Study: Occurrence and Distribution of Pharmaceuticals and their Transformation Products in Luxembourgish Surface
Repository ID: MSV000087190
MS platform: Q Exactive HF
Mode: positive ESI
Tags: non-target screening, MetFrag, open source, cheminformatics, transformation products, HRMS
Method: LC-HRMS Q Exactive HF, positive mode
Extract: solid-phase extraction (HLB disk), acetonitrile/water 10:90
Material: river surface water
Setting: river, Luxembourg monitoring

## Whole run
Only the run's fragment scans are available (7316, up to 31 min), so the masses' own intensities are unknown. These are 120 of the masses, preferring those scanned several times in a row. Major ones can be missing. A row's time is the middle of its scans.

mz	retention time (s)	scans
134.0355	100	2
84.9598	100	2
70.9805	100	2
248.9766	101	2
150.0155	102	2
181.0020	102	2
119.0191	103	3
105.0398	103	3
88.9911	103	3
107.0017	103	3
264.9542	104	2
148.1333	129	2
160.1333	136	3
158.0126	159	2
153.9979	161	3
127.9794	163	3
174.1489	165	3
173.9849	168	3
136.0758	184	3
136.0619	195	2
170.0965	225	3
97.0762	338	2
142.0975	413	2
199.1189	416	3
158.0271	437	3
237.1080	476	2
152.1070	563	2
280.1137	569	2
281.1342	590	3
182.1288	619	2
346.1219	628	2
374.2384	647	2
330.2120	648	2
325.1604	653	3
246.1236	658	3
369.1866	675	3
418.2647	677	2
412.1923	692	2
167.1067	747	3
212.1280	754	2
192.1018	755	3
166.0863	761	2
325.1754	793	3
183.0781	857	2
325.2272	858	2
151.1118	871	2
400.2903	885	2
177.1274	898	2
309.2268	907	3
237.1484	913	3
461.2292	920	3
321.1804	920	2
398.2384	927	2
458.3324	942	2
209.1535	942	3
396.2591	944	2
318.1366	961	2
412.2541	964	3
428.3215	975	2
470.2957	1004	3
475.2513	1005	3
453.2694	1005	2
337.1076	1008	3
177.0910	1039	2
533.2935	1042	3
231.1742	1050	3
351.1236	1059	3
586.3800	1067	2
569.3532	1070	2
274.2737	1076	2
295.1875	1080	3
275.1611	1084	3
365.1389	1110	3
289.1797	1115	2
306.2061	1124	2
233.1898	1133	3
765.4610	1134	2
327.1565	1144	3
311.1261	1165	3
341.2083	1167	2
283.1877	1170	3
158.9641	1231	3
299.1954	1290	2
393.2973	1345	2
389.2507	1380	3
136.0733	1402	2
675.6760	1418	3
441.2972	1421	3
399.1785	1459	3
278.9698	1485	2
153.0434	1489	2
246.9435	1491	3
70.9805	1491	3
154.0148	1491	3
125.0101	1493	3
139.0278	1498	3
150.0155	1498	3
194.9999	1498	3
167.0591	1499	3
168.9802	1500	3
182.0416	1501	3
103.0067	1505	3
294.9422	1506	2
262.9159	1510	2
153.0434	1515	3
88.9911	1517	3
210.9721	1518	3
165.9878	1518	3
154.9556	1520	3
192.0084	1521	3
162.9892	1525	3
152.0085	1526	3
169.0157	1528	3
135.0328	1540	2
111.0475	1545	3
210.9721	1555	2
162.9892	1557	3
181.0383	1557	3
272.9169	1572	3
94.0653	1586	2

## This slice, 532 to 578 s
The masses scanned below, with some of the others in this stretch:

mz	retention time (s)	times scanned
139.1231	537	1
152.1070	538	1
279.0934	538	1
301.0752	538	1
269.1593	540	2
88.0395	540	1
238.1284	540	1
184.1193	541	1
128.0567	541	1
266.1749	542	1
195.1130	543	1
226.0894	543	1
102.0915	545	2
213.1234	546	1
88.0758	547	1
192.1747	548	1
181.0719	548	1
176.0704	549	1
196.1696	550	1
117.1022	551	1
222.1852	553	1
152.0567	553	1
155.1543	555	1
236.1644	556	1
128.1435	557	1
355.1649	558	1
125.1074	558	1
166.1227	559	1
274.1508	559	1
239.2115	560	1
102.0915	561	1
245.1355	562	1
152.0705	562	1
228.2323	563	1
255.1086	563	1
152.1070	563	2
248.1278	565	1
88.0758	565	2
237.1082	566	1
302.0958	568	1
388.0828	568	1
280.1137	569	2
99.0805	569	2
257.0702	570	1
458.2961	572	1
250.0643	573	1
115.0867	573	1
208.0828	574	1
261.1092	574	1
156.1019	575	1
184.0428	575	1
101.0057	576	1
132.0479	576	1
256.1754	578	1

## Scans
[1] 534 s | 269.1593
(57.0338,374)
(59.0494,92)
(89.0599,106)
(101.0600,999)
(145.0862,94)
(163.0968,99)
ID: Likely formula C11H24O7 ([M+H]+, ion C11H25O7+). Confidence 1.00.
Chance of each structure for C11H24O7 [M+H]+: 1,3-bis[2-(2-hydroxyethoxy)ethoxy]propan-2-ol, OCCOCCOCC(O)COCCOCCO, p=21%; 2-[2-[2,3-bis(2-hydroxyethoxy)propoxy]ethoxy]ethanol, OCCOCCOCC(COCCO)OCCO, p=9%; 2-[2-[1,3-bis(2-hydroxyethoxy)propan-2-yloxy]ethoxy]ethanol, OCCOCCOC(COCCO)COCCO, p=7%; OCCOCCOCC(CO)OCCOCCO (in silico), p=3%; not listed, p=60%
Assigned peaks: 57.0338 C3H5O+; 59.0494 C3H7O+; 89.0599 C4H9O2+; 101.0600 C5H9O2+; 145.0862 C7H13O3+; 163.0968 C7H15O4+

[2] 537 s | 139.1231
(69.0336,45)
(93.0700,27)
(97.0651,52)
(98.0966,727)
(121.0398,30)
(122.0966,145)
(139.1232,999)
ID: Ion formula C8H15N2+; adduct and structure open. Confidence 1.00.
Assigned peaks: 98.0966 C6H12N+; 122.0966 C8H12N+; 139.1232 C8H15N2+ precursor

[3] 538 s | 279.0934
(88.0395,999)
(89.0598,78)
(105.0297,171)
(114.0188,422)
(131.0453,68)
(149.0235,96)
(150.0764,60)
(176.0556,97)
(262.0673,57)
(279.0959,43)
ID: Best ion formula, uncertain: C8H15N4O7+. Confidence 0.84.
Assigned peaks: 88.0395 C3H6NO2+; 89.0598 C4H9O2+; 105.0297 C2H5N2O3+; 114.0188 C4H4NO3+; 131.0453 C4H7N2O3+; 150.0764 C5H12NO4+; 176.0556 C6H10NO5+; 262.0673 C8H12N3O7+; 279.0959 C8H15N4O7+ precursor

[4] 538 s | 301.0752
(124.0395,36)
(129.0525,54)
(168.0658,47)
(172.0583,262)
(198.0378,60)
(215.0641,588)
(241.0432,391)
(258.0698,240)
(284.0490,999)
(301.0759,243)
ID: Likely formula C8H14N4O7 ([M+Na]+, ion C8H14N4NaO7+). Confidence 0.73.
Chance of each structure for C8H14N4O7 [M+Na]+: NC(=O)NC(=O)OCCOCCOC(=O)NC(N)=O (in silico), p=19%; not listed, p=81%
Assigned peaks: 129.0525 C4H10NaO3+; 172.0583 C5H11NNaO4+; 198.0378 C6H9NNaO5+; 215.0641 C6H12N2NaO5+; 241.0432 C7H10N2NaO6+; 258.0698 C7H13N3NaO6+; 284.0490 C8H11N3NaO7+; 301.0759 C8H14N4NaO7+ precursor

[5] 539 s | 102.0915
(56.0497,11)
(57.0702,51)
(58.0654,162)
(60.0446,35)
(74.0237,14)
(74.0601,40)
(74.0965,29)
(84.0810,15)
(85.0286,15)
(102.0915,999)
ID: Ion formula C5H12NO+; adduct and structure open. Confidence 1.00.
Assigned peaks: 56.0497 C3H6N+; 57.0702 C4H9+; 58.0654 C3H8N+; 60.0446 C2H6NO+; 74.0601 C3H8NO+; 74.0965 C4H12N+; 84.0810 C5H10N+; 102.0915 C5H12NO+ precursor

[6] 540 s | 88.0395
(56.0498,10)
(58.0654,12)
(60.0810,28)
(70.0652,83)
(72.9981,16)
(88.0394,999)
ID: Best ion formula, uncertain: C3H6NO2+.

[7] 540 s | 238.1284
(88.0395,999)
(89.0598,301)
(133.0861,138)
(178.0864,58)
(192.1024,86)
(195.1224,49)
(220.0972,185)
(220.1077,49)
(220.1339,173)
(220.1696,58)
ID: Best ion formula, uncertain: C9H20NO6+. The call may need more than this one scan. Confidence 0.75.
Chance of each structure for C9H19NO6 [M+H]+: 2-[2-[2-(2-hydroxyethoxy)ethoxy]ethoxy]ethyl carbamate, NC(=O)OCCOCCOCCOCCO, p=45%; not listed, p=55%
Assigned peaks: 88.0395 C3H6NO2+; 89.0598 C4H9O2+; 133.0861 C6H13O3+; 195.1224 C8H19O5+

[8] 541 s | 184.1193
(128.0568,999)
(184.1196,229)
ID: Likely formula C7H13N5O ([M+H]+, ion C7H14N5O+). Confidence 0.99. Likely class: Triazines.
Chance of each structure for C7H13N5O [M+H]+: Terbutylazine-desethyl-2-hydroxy, CC(C)(C)Nc1nc(N)nc(O)n1, p=30%; not listed, p=70%

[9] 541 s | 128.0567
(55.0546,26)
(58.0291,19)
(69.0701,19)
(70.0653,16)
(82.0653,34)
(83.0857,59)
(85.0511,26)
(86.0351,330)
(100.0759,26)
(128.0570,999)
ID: Likely formula C3H5N5O ([M+H]+, ion C3H6N5O+). Confidence 0.95. Likely class: Triazines.
Chance of each structure for C3H5N5O [M+H]+: Ammeline, Nc1nc(N)nc(O)n1, p=42%; not listed, p=58%

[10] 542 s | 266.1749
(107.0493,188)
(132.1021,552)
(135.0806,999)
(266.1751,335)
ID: Ion formula C15H24NO3+; adduct and structure open. Confidence 1.00.
Assigned peaks: 107.0493 C7H7O+; 132.1021 C6H14NO2+; 135.0806 C9H11O+; 266.1751 C15H24NO3+ precursor

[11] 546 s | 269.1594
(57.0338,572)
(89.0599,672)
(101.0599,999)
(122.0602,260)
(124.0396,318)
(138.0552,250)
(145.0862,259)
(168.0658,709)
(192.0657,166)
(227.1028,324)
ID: Likely formula C11H24O7 ([M+H]+, ion C11H25O7+). Confidence 0.97.
Chance of each structure for C11H24O7 [M+H]+: 1,3-bis[2-(2-hydroxyethoxy)ethoxy]propan-2-ol, OCCOCCOCC(O)COCCOCCO, p=20%; OCCOCCOCC(CO)OCCOCCO (in silico), p=4%; not listed, p=76%
Assigned peaks: 57.0338 C3H5O+; 89.0599 C4H9O2+; 101.0599 C5H9O2+; 145.0862 C7H13O3+

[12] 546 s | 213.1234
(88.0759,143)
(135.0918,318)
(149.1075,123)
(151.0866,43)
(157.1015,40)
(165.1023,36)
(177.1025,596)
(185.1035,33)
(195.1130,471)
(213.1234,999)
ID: Likely formula C10H16N2O3 ([M+H]+, ion C10H17N2O3+). Confidence 0.97. Likely class: Diazines.
Chance of each structure for C10H16N2O3 [M+H]+: Cc1cnc(C)c(CC(O)C(O)CO)n1 (in silico), p=8%; 4-(5,6-dimethylpyrazin-2-yl)butane-1,2,3-triol, Cc1ncc(CC(O)C(O)CO)nc1C, p=7%; Cc1cnc(CC(O)C(O)CO)c(C)n1 (in silico), p=4%; not listed, p=81%
Assigned peaks: 88.0759 C4H10NO+; 135.0918 C8H11N2+; 149.1075 C9H13N2+; 151.0866 C8H11N2O+; 165.1023 C9H13N2O+; 177.1025 C10H13N2O+; 195.1130 C10H15N2O2+; 213.1234 C10H17N2O3+ precursor

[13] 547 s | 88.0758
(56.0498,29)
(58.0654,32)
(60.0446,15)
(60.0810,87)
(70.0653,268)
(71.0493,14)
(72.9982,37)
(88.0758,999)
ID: Ion formula C4H10NO+; adduct and structure open. Confidence 0.91.
Assigned peaks: 56.0498 C3H6N+; 58.0654 C3H8N+; 60.0446 C2H6NO+; 60.0810 C3H10N+; 70.0653 C4H8N+; 71.0493 C4H7O+; 88.0758 C4H10NO+ precursor

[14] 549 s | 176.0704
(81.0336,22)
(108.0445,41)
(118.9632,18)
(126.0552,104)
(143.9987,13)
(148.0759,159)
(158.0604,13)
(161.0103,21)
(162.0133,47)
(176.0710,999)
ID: Ion formula C10H10NO2+; adduct and structure open. Confidence 0.99.
Assigned peaks: 81.0336 C5H5O+; 108.0445 C6H6NO+; 126.0552 C6H8NO2+; 148.0759 C9H10NO+; 158.0604 C10H8NO+; 176.0710 C10H10NO2+ precursor

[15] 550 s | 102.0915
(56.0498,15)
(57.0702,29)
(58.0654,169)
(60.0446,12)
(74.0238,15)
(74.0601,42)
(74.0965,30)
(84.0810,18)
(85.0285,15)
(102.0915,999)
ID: Ion formula C5H12NO+; adduct and structure open. Confidence 1.00.
Assigned peaks: 56.0498 C3H6N+; 57.0702 C4H9+; 58.0654 C3H8N+; 60.0446 C2H6NO+; 74.0601 C3H8NO+; 74.0965 C4H12N+; 84.0810 C5H10N+; 102.0915 C5H12NO+ precursor

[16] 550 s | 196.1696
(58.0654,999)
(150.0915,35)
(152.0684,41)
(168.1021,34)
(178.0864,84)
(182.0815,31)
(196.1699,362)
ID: Ion formula C12H22NO+; adduct and structure open. Confidence 0.98.
Chance of each structure for C12H21NO [M+H]+: CC(C)C=C1CCC(CN(C)C)C1=O, p=5%; 2-butylidene-5-[(dimethylamino)methyl]cyclopentan-1-one, CCCC=C1CCC(CN(C)C)C1=O, p=4%; Calyxamine B, CC(=O)C=C1CC(C)(C)NC(C)(C)C1, p=4%; not listed, p=87%
Assigned peaks: 58.0654 C3H8N+; 196.1699 C12H22NO+ precursor

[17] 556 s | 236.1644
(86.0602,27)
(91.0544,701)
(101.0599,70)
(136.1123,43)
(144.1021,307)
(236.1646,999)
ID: Likely formula C14H22NO2 ([M]+, ion C14H22NO2+). Confidence 0.72.
Chance of each structure for C14H22NO2 [M]+: C[N+](C)(CCCCC(=O)O)Cc1ccccc1 (in silico), p=17%; not listed, p=83%
Assigned peaks: 91.0544 C7H7+; 101.0599 C5H9O2+; 136.1123 C9H14N+; 144.1021 C7H14NO2+; 236.1646 C14H22NO2+ precursor

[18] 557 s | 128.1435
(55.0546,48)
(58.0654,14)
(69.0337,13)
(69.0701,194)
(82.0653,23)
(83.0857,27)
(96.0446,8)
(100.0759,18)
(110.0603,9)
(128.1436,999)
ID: Ion formula C8H18N+; adduct and structure open. Confidence 1.00.
Assigned peaks: 55.0546 C4H7+; 58.0654 C3H8N+; 69.0701 C5H9+; 83.0857 C6H11+; 128.1436 C8H18N+ precursor

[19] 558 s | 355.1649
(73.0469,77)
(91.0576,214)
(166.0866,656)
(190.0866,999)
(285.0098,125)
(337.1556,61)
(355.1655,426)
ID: Likely formula C20H22N2O4 ([M+H]+, ion C20H23N2O4+). Confidence 0.88.
Chance of each structure for C20H22N2O4 [M+H]+: COc1ccc2c(c1)NC(=O)C21CCN2C(=O)C3=C(C)OCCC3CC21, p=12%; not listed, p=88%
Assigned peaks: 166.0866 C9H12NO2+; 190.0866 C11H12NO2+; 337.1556 C20H21N2O3+; 355.1655 C20H23N2O4+ precursor

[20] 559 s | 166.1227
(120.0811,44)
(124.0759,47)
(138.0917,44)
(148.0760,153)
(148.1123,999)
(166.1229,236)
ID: Ion formula C10H16NO+; adduct and structure open. Confidence 1.00.
Assigned peaks: 120.0811 C8H10N+; 124.0759 C7H10NO+; 138.0917 C8H12NO+; 148.1123 C10H14N+; 166.1229 C10H16NO+ precursor

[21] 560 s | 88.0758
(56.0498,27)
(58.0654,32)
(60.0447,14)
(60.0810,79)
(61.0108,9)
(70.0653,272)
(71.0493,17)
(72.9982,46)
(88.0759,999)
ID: Likely formula C4H9NO ([M+H]+, ion C4H10NO+). Confidence 0.79.
Chance of each structure for C4H9NO [M+H]+: 2-methylazetidin-2-ol, CC1(O)CCN1, p=4%; 3-aminobut-3-en-2-ol, C=C(N)C(C)O, p=4%; 1-imino-2-methylpropan-2-ol, CC(C)(O)C=N, p=3%; not listed, p=89%
Assigned peaks: 56.0498 C3H6N+; 58.0654 C3H8N+; 60.0447 C2H6NO+; 60.0810 C3H10N+; 70.0653 C4H8N+; 71.0493 C4H7O+; 88.0759 C4H10NO+ precursor

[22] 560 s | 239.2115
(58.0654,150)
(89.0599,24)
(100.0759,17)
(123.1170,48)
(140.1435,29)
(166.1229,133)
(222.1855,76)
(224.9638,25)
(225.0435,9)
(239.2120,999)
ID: Likely formula C14H26N2O ([M+H]+, ion C14H27N2O+). Confidence 0.81.
Chance of each structure for C14H26N2O [M+H]+: 1-(2,2,6,6-tetramethylpiperidin-4-yl)piperidin-2-one, CC1(C)CC(N2CCCCC2=O)CC(C)(C)N1, p=42%; 3-methyl-N-(2,2,6,6-tetramethylpiperidin-4-yl)but-2-enamide, CC(C)=CC(=O)NC1CC(C)(C)NC(C)(C)C1, p=11%; 2-methyl-N-(2,2,6,6-tetramethylpiperidin-4-yl)but-2-enamide, CC=C(C)C(=O)NC1CC(C)(C)NC(C)(C)C1, p=4%; N-(2,2,6,6-tetramethylpiperidin-4-yl)cyclobutanecarboxamide, CC1(C)CC(NC(=O)C2CCC2)CC(C)(C)N1, p=3%; not listed, p=40%
Assigned peaks: 58.0654 C3H8N+; 100.0759 C5H10NO+; 123.1170 C9H15+; 140.1435 C9H18N+; 166.1229 C10H16NO+; 222.1855 C14H24NO+; 239.2120 C14H27N2O+ precursor

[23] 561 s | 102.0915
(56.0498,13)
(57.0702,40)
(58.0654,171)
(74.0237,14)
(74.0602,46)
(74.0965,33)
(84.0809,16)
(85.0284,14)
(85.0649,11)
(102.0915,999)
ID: Ion formula C5H12NO+; adduct and structure open. Confidence 1.00.
Assigned peaks: 56.0498 C3H6N+; 57.0702 C4H9+; 58.0654 C3H8N+; 74.0602 C3H8NO+; 74.0965 C4H12N+; 84.0809 C5H10N+; 85.0649 C5H9O+; 102.0915 C5H12NO+ precursor

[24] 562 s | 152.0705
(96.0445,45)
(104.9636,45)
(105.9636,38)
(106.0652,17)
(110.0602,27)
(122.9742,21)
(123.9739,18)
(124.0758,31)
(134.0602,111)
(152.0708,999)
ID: Ion formula C8H10NO2+; adduct and structure open. Confidence 1.00.
Chance of each structure for C8H9NO2 [M+H]+: Acetaminophen, CC(=O)Nc1ccc(O)cc1, p=6%; 2,6,7,8-tetrahydro-1,2-benzoxazin-5-one, O=C1CCCC2=C1C=CNO2, p=4%; not listed, p=90%
Assigned peaks: 96.0445 C5H6NO+; 106.0652 C7H8N+; 110.0602 C6H8NO+; 124.0758 C7H10NO+; 134.0602 C8H8NO+; 152.0708 C8H10NO2+ precursor

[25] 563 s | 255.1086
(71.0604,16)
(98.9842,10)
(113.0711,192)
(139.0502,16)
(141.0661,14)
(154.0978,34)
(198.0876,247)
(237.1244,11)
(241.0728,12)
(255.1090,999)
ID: Likely formula C10H14N4O4 ([M+H]+, ion C10H15N4O4+). Confidence 0.94.
Assigned peaks: 71.0604 C3H7N2+; 113.0711 C5H9N2O+; 139.0502 C6H7N2O2+; 141.0661 C6H9N2O2+; 154.0978 C7H12N3O+; 198.0876 C8H12N3O3+; 255.1090 C10H15N4O4+ precursor

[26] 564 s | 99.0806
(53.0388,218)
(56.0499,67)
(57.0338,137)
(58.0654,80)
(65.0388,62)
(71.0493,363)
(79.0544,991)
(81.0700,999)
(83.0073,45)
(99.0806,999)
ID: Likely formula C6H10O ([M+H]+, ion C6H11O+). Confidence 0.99.
Chance of each structure for C6H10O [M+H]+: Methylpentynol, C#CC(C)(O)CC, p=17%; Cyclohexanone, O=C1CCCCC1, p=6%; 1-cyclobutylethanone, CC(=O)C1CCC1, p=5%; not listed, p=72%
Assigned peaks: 53.0388 C4H5+; 57.0338 C3H5O+; 65.0388 C5H5+; 71.0493 C4H7O+; 81.0700 C6H9+; 99.0806 C6H11O+ precursor

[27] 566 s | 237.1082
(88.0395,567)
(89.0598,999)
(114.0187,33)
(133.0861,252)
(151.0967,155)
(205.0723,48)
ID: Likely formula C8H16N2O6 ([M+H]+, ion C8H17N2O6+). Confidence 0.72.
Chance of each structure for C8H16N2O6 [M+H]+: 2-[2-(2-carbamoyloxyethoxy)ethoxy]ethyl carbamate, NC(=O)OCCOCCOCCOC(N)=O, p=10%; not listed, p=90%
Assigned peaks: 88.0395 C3H6NO2+; 89.0598 C4H9O2+; 133.0861 C6H13O3+; 151.0967 C6H15O4+

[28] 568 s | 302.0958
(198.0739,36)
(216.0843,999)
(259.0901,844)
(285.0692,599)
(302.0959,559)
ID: Neutral losses: NH3 to 285.0692, HNCO to 259.0901. Ranked ion formulas (unconfirmed): C15H16N3O2S+, score 0.79. If right, neutral C15H15N3O2S, [M+H]+. Assuming C15H16N3O2S+: peaks explained: 285.0692 C15H13N2O2S+, 259.0901 C14H15N2OS+, 216.0843 C13H14NS+.

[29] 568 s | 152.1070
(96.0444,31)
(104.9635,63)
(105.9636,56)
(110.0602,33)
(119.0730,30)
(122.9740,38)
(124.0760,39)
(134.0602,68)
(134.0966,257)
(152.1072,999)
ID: Ion formula C9H14NO+; adduct and structure open. Confidence 0.98.
Assigned peaks: 96.0444 C5H6NO+; 110.0602 C6H8NO+; 119.0730 C8H9N+•; 124.0760 C7H10NO+; 134.0966 C9H12N+; 152.1072 C9H14NO+ precursor

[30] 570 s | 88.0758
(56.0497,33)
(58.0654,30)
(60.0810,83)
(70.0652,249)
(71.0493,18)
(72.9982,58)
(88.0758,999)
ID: Likely formula C4H9NO ([M+H]+, ion C4H10NO+). Confidence 0.92.
Chance of each structure for C4H9NO [M+H]+: 3-iminobutan-2-ol, CC(=N)C(C)O, p=7%; 4-iminobutan-2-ol, CC(O)CC=N, p=7%; 4-iminobutan-1-ol, N=CCCCO, p=5%; not listed, p=81%
Assigned peaks: 56.0497 C3H6N+; 58.0654 C3H8N+; 60.0810 C3H10N+; 70.0652 C4H8N+; 71.0493 C4H7O+; 88.0758 C4H10NO+ precursor

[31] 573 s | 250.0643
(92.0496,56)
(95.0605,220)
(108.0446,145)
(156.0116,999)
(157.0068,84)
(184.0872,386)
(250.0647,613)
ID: [M+H]+, C11H11N3O2S, Nc1ccc(S(=O)(=O)Nc2ccccn2)cc1, Sulfapyridine [level 2]. Belongs to Benzenoids > Benzene and substituted derivatives.
Assigned peaks: 92.0496 C6H6N+ (*c1ccc(N)cc1); 95.0605 C5H7N2+ (*Nc1ccccn1); 108.0446 C6H6NO+; 156.0116 C6H6NO2S+ (*S(=O)(=O)c1ccc(N)cc1); 157.0068 C5H5N2O2S+ (*S(=O)(=O)Nc1ccccn1); 184.0872 C11H10N3+; 250.0647 C11H12N3O2S+ precursor

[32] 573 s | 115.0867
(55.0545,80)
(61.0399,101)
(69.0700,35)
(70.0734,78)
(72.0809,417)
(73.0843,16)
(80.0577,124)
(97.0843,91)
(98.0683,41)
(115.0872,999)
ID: Neutral losses: HNCO to 72.0809. Small ions: 72.0809 C4H10N+, 69.0700 C5H9+, 55.0545 C4H7+. Ranked ion formulas (unconfirmed): C5H11N2O+, score 0.21.

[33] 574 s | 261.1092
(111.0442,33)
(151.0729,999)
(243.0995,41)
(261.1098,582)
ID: Likely formula C11H12N6O2 ([M+H]+, ion C11H13N6O2+). Confidence 0.72.
Chance of each structure for C11H12N6O2 [M+H]+: Nc1nc(N)c2ncn(C3C=CC(C(=O)O)C3)c2n1 (in silico), p=19%; not listed, p=81%
Assigned peaks: 243.0995 C11H11N6O+; 261.1098 C11H13N6O2+ precursor

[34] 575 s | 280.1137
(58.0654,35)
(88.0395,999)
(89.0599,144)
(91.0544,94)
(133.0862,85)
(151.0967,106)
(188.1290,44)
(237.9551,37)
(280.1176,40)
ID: Likely formula C5H9NOS ([2M+NH4]+, ion C10H22N3O2S2+). This ion alone may not settle the call. Confidence 0.72.
Assigned peaks: 88.0395 C3H6NO2+; 91.0544 C7H7+; 280.1176 C10H22N3O2S2+ precursor

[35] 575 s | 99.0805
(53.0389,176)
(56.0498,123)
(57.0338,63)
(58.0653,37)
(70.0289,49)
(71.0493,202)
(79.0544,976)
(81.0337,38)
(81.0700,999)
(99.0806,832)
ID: Likely formula C6H10O ([M+H]+, ion C6H11O+). Confidence 0.76.
Chance of each structure for C6H10O [M+H]+: Cyclohexanone, O=C1CCCCC1, p=12%; 3-methylcyclopentanone, CC1CCC(=O)C1, p=8%; 4-hexen-3-one, CC=CC(=O)CC, p=7%; not listed, p=73%
Assigned peaks: 53.0389 C4H5+; 57.0338 C3H5O+; 71.0493 C4H7O+; 81.0700 C6H9+; 99.0806 C6H11O+ precursor

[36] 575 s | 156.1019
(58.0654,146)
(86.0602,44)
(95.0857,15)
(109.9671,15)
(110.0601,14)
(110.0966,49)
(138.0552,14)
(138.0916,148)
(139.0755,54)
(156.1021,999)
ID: Ion formula C8H14NO2+; adduct and structure open. Confidence 0.99.
Assigned peaks: 58.0654 C3H8N+; 86.0602 C4H8NO+; 95.0857 C7H11+; 110.0601 C6H8NO+; 110.0966 C7H12N+; 138.0916 C8H12NO+; 139.0755 C8H11O2+; 156.1021 C8H14NO2+ precursor

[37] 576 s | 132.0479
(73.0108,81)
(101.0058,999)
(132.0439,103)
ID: Ion formula C5H10NOS+; adduct and structure open. Confidence 1.00.
Assigned peaks: 73.0108 C3H5S+; 101.0058 C4H5OS+

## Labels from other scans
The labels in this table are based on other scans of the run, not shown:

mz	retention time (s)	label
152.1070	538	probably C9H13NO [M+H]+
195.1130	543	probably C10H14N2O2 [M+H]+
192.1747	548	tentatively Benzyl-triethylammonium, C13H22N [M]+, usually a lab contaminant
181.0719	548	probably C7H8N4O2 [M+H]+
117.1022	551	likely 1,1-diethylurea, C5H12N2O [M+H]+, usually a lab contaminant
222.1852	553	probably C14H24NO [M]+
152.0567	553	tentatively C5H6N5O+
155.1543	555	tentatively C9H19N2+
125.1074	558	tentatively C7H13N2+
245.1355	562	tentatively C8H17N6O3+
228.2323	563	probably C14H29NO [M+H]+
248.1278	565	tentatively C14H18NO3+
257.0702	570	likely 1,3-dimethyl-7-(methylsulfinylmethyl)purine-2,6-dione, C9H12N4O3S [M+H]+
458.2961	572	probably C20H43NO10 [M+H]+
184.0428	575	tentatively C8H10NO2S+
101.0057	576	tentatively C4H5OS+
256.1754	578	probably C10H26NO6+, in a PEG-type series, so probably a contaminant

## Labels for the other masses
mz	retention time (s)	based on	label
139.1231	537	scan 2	C8H15N2+
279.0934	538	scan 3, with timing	probably [M+H]+ of the molecule that gives 301.0752 (C8H14N4O7)
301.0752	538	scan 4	probably C8H14N4O7 [M+Na]+
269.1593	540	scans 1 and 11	probably C11H24O7 [M+H]+
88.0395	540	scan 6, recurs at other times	tentatively C3H6NO2+ (perhaps background, or a peak's tail)
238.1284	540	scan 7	tentatively C9H20NO6+
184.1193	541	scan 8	probably C7H13N5O [M+H]+
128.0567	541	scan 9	probably C3H5N5O [M+H]+
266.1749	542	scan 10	C15H24NO3+
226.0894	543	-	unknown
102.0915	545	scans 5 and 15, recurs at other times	C5H12NO+ (perhaps background, or a peak's tail)
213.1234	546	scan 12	probably C10H16N2O3 [M+H]+
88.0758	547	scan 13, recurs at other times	C4H10NO+ (perhaps background, or a peak's tail)
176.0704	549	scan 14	C10H10NO2+
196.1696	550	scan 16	C12H22NO+
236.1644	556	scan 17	probably C14H22NO2 [M]+
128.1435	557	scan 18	C8H18N+
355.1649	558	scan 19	probably C20H22N2O4 [M+H]+
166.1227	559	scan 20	C10H16NO+
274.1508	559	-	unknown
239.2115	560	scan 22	probably C14H26N2O [M+H]+
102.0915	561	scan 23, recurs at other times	C5H12NO+ (perhaps background, or a peak's tail)
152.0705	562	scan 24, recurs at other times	C8H10NO2+ (perhaps background, or a peak's tail)
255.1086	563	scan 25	probably C10H14N4O4 [M+H]+
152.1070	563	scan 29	C9H14NO+
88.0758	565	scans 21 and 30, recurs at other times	probably C4H9NO [M+H]+ (perhaps background, or a peak's tail)
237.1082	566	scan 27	probably C8H16N2O6 [M+H]+
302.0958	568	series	likely an ethoxylated polymer, in a series 44.026 Da apart in neutral mass
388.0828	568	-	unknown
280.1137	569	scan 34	probably C5H9NOS [2M+NH4]+
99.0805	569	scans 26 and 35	probably C6H10O [M+H]+
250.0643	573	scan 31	putatively Sulfapyridine, C11H11N3O2S [M+H]+, often an added standard
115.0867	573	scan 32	unknown
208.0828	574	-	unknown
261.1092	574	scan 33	probably C11H12N6O2 [M+H]+
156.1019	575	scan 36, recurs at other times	C8H14NO2+ (perhaps background, or a peak's tail)
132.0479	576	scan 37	C5H10NOS+

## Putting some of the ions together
- At 538 s, 2 masses probably come from one molecule, C8H14N4O7: 301.0752 [M+Na]+ and 279.0934 [M+H]+.